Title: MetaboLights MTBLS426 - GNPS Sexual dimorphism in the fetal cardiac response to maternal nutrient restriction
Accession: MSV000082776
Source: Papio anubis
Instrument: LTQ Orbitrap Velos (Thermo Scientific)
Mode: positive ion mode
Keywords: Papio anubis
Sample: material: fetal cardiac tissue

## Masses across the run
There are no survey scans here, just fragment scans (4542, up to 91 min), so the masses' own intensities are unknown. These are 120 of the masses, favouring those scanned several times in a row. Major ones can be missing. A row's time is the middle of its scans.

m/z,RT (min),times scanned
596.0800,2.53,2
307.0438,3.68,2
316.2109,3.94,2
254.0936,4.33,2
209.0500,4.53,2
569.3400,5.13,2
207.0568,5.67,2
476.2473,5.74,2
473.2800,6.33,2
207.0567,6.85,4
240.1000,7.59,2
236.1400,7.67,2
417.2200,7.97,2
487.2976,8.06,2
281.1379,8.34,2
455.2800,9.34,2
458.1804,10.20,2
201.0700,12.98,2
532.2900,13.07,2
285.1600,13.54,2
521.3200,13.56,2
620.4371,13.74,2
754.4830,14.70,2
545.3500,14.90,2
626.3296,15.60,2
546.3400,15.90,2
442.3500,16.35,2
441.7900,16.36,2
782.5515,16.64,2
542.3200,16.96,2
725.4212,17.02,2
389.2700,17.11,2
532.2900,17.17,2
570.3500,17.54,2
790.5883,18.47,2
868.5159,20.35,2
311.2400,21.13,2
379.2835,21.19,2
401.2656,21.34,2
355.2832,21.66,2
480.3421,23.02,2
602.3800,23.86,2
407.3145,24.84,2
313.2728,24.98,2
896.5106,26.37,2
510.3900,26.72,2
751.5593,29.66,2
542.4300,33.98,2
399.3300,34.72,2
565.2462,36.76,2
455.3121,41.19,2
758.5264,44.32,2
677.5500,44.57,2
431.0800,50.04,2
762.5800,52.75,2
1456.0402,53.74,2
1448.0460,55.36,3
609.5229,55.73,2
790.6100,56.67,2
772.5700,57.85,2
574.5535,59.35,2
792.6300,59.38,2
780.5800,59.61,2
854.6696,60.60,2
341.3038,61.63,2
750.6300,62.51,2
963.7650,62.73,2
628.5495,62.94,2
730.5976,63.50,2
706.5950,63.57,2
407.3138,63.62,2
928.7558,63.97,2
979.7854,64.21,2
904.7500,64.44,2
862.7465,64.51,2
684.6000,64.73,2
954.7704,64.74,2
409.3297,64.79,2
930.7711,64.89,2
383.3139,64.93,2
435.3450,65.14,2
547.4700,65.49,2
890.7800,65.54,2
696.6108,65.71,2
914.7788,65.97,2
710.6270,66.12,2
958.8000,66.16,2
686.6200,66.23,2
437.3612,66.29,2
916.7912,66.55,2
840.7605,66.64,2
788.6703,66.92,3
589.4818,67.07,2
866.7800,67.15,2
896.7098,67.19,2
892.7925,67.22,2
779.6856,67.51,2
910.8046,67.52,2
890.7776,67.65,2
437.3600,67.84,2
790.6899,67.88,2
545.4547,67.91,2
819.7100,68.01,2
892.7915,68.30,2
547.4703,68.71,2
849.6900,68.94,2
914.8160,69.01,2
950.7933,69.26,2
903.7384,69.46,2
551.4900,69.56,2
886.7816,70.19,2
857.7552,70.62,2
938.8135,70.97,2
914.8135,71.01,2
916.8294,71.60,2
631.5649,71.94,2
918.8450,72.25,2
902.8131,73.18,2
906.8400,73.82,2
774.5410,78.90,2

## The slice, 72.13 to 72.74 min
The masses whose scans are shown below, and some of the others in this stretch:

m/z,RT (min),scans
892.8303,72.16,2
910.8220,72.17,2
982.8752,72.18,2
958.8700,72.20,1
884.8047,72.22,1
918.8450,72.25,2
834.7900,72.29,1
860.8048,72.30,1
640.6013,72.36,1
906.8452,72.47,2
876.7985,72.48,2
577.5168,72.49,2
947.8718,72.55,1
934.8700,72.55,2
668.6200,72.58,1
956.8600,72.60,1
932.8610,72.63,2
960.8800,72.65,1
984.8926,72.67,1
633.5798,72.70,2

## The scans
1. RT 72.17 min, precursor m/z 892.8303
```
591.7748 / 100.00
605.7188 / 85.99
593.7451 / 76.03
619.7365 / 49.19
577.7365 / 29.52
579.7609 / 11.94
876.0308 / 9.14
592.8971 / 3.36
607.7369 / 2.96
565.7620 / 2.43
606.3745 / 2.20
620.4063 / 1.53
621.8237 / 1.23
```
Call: Composition C56H110NO6+; not identified further. This scan alone may not settle the call.

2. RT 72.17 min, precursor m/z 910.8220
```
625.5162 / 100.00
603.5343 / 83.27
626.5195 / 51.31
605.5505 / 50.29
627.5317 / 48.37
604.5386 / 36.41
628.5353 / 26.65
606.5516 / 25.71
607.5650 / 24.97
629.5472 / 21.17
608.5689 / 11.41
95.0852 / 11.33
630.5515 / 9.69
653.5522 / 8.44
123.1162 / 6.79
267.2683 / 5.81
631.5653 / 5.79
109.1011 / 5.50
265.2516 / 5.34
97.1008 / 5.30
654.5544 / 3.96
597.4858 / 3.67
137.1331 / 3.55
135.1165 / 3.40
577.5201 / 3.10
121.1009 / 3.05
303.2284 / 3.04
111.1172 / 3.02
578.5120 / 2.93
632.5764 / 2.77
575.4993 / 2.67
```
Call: By mass alone: 123.1162 C9H15+, 109.1011 C8H13+, 97.1008 C7H13+, 95.0852 C7H11+.

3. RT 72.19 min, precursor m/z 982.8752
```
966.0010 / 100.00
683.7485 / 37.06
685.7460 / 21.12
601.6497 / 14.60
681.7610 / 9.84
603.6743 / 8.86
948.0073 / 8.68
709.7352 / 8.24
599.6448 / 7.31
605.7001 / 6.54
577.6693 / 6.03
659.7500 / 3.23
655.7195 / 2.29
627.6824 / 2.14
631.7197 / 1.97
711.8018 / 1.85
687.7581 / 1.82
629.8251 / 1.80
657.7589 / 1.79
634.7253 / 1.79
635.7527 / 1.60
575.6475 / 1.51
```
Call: Tentative composition C63H116NO6+. Some main peaks are unassigned, so the spectrum may be mixed.

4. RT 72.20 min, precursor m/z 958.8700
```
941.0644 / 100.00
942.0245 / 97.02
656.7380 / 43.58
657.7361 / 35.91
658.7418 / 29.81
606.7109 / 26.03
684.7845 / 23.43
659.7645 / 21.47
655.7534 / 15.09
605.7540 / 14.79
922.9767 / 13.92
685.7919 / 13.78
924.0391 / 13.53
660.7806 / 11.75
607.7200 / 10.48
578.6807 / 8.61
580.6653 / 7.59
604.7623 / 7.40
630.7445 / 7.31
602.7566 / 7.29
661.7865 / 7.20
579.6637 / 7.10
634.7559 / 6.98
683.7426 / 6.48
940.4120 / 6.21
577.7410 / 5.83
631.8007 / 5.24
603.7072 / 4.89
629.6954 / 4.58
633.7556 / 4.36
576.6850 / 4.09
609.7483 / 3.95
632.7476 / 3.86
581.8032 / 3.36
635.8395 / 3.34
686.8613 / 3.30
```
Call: Tentative composition C61H114NO6+. What was isolated is the M+2 isotope of that ion.

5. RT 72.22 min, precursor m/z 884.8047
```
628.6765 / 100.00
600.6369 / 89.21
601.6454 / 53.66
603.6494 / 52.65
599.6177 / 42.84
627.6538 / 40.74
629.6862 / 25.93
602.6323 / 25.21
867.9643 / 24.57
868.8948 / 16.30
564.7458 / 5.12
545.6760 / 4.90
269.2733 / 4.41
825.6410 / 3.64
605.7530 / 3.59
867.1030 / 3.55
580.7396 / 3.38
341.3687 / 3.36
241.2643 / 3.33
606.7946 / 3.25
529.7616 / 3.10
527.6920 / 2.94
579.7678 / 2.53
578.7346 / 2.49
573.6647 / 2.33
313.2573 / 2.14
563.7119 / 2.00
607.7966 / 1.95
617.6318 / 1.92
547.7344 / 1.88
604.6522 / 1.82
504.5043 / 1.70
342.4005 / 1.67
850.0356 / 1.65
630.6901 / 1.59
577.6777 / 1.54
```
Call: Tentative composition C57H106NO5+.

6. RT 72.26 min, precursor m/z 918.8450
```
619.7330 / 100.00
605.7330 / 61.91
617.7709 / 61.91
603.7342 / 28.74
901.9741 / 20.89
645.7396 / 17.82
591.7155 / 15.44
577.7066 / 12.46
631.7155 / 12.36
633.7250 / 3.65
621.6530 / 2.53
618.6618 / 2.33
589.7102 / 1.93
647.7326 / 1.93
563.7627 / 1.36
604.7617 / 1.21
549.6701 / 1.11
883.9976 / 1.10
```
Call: Tentative composition C58H112NO6+.

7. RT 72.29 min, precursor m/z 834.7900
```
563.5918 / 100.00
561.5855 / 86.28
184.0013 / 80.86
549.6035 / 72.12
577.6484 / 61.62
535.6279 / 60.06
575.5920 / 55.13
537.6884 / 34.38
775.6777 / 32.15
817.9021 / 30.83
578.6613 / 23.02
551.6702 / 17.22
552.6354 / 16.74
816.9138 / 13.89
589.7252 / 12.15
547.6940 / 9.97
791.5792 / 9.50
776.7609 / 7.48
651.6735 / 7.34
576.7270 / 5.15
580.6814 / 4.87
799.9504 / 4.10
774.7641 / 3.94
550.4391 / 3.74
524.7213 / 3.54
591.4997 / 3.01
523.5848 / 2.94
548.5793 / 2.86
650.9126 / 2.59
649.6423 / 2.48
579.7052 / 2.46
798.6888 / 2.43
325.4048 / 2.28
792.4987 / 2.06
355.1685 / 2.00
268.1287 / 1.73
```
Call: Tentative composition C53H104NO5+.

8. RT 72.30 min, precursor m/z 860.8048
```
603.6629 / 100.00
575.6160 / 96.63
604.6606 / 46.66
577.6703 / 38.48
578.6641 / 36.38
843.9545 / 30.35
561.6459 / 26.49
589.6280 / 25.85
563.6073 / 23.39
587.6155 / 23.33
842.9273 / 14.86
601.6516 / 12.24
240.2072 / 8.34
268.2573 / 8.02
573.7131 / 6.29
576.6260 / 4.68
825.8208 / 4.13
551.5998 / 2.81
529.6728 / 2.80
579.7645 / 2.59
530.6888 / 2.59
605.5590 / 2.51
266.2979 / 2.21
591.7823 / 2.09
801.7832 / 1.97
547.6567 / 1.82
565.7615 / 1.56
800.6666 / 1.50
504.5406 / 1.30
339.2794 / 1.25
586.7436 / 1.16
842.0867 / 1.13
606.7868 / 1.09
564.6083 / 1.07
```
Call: Tentative composition C55H106NO5+. This scan alone may not settle the call.

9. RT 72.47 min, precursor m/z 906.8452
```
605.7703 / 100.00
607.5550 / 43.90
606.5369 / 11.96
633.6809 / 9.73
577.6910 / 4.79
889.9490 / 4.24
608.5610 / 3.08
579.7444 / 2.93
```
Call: Tentative composition C57H112NO6+.

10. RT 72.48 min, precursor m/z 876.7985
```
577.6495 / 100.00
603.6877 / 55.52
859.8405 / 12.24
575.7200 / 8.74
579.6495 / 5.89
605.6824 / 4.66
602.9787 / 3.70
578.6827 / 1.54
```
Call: Tentative composition C55H106NO6+. Confidence 0.56.

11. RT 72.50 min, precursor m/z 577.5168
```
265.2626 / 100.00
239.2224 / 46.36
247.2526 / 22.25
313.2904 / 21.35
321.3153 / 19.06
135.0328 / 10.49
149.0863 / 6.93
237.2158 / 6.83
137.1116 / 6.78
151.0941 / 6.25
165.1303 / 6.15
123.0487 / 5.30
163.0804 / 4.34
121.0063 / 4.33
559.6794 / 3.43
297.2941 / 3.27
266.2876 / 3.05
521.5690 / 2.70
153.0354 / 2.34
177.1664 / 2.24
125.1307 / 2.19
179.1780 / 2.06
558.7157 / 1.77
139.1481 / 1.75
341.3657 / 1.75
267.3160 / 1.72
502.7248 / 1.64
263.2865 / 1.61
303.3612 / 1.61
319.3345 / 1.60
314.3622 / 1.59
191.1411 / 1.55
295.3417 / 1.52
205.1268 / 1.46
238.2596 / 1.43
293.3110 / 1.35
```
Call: Composition C37H69O4+; not identified further. This scan alone may not settle the call. Some main peaks are unassigned, so the spectrum may be mixed.

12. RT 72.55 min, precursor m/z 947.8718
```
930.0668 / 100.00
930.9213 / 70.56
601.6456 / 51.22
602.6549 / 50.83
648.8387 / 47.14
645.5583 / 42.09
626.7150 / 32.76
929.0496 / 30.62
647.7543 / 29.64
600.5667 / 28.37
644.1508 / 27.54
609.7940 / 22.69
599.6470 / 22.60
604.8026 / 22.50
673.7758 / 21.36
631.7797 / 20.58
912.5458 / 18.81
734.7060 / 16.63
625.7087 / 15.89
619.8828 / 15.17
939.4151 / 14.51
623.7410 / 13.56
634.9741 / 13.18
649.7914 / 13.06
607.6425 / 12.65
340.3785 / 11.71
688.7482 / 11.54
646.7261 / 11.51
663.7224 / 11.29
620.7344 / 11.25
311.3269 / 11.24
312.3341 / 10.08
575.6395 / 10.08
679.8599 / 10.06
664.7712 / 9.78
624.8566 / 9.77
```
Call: Tentative composition C59H115N2O6+. This ion alone may not settle the call.

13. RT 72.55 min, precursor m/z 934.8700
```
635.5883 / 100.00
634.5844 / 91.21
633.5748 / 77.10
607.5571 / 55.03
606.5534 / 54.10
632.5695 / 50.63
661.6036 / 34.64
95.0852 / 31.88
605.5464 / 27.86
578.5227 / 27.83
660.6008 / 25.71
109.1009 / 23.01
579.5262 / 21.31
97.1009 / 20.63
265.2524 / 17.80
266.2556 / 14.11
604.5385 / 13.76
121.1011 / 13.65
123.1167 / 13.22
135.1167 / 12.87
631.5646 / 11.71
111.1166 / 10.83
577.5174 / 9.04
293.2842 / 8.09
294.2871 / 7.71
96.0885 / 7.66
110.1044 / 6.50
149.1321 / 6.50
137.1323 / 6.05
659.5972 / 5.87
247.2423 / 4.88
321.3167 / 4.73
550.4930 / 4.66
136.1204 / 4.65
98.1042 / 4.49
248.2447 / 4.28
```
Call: Tentative composition C59H114NO6+. What was isolated is the M+2 isotope of that ion.

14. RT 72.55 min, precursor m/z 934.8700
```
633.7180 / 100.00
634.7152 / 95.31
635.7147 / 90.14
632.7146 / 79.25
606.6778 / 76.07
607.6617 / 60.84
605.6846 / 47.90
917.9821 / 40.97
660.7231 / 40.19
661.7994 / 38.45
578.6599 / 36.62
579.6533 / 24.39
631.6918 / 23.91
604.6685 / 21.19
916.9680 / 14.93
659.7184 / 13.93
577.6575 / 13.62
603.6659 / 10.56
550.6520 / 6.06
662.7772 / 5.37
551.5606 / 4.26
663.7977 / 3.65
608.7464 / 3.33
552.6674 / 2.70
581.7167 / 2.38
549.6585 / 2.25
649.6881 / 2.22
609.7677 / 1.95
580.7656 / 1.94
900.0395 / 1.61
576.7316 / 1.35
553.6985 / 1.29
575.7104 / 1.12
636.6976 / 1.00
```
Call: Tentative composition C59H114NO6+. What was isolated is the M+2 isotope of that ion.

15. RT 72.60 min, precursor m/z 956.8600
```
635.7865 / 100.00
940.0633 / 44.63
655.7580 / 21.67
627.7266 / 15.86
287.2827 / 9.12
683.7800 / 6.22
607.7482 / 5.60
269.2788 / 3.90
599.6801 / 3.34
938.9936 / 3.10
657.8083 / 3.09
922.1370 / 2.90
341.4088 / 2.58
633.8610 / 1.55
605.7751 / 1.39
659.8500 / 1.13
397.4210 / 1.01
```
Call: Tentative composition C61H114NO6+.

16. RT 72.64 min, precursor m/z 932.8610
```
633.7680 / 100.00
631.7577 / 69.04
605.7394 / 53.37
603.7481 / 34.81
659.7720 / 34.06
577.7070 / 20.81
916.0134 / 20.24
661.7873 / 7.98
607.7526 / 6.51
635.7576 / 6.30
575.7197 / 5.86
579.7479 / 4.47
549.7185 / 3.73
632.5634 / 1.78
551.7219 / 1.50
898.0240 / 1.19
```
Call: Tentative composition C59H114NO6+.

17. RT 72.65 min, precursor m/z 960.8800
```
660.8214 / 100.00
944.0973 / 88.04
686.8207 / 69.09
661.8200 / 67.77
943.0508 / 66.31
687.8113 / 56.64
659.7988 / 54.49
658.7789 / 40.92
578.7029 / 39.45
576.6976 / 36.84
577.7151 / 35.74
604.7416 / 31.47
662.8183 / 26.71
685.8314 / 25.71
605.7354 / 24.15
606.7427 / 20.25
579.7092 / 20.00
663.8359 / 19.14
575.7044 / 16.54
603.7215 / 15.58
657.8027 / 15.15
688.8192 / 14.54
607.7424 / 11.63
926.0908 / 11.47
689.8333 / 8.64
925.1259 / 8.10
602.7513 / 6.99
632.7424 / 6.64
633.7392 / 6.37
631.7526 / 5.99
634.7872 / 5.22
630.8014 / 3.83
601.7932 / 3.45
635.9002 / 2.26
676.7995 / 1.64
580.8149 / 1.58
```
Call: Tentative composition C61H116NO6+. What was isolated is the M+2 isotope of that ion.

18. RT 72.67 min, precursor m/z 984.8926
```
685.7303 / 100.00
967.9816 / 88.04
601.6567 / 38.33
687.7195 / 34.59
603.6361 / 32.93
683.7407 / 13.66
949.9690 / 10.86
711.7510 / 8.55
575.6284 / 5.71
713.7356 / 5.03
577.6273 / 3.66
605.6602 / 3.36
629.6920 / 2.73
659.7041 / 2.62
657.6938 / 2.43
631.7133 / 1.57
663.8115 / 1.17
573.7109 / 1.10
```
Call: Tentative composition C63H118NO6+.

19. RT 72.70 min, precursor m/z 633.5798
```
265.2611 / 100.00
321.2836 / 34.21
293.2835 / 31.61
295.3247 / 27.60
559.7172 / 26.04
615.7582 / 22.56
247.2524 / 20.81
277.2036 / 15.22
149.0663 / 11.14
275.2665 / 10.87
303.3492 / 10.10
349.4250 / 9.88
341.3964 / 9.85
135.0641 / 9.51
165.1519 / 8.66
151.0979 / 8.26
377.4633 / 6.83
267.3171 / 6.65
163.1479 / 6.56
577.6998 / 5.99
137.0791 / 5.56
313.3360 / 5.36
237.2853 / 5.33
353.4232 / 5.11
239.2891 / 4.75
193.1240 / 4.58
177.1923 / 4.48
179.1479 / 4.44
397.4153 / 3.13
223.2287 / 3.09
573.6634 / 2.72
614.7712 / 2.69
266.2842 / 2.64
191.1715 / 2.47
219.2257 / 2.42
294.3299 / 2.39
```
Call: Tentative composition C41H77O4+.

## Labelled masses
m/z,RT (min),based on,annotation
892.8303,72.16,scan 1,probably C56H110NO6+
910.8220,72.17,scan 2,unassigned
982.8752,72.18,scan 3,tentatively C63H116NO6+ (the spectrum may be mixed)
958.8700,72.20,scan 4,perhaps an isotope peak of C61H114NO6+
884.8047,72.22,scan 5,tentatively C57H106NO5+
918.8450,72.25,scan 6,tentatively C58H112NO6+
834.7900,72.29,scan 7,tentatively C53H104NO5+
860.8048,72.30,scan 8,tentatively C55H106NO5+
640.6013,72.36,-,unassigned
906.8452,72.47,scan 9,tentatively C57H112NO6+
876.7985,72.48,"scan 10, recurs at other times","tentatively C55H106NO6+ (perhaps background, or a peak's tail)"
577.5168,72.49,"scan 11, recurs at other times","probably C37H69O4+ (the spectrum may be mixed) (perhaps background, or a peak's tail)"
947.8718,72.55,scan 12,tentatively C59H115N2O6+
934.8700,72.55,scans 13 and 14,perhaps an isotope peak of C59H114NO6+
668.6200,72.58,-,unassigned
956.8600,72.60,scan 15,tentatively C61H114NO6+
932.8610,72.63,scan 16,tentatively C59H114NO6+
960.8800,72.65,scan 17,perhaps an isotope peak of C61H116NO6+
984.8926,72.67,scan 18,tentatively C63H118NO6+
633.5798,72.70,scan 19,tentatively C41H77O4+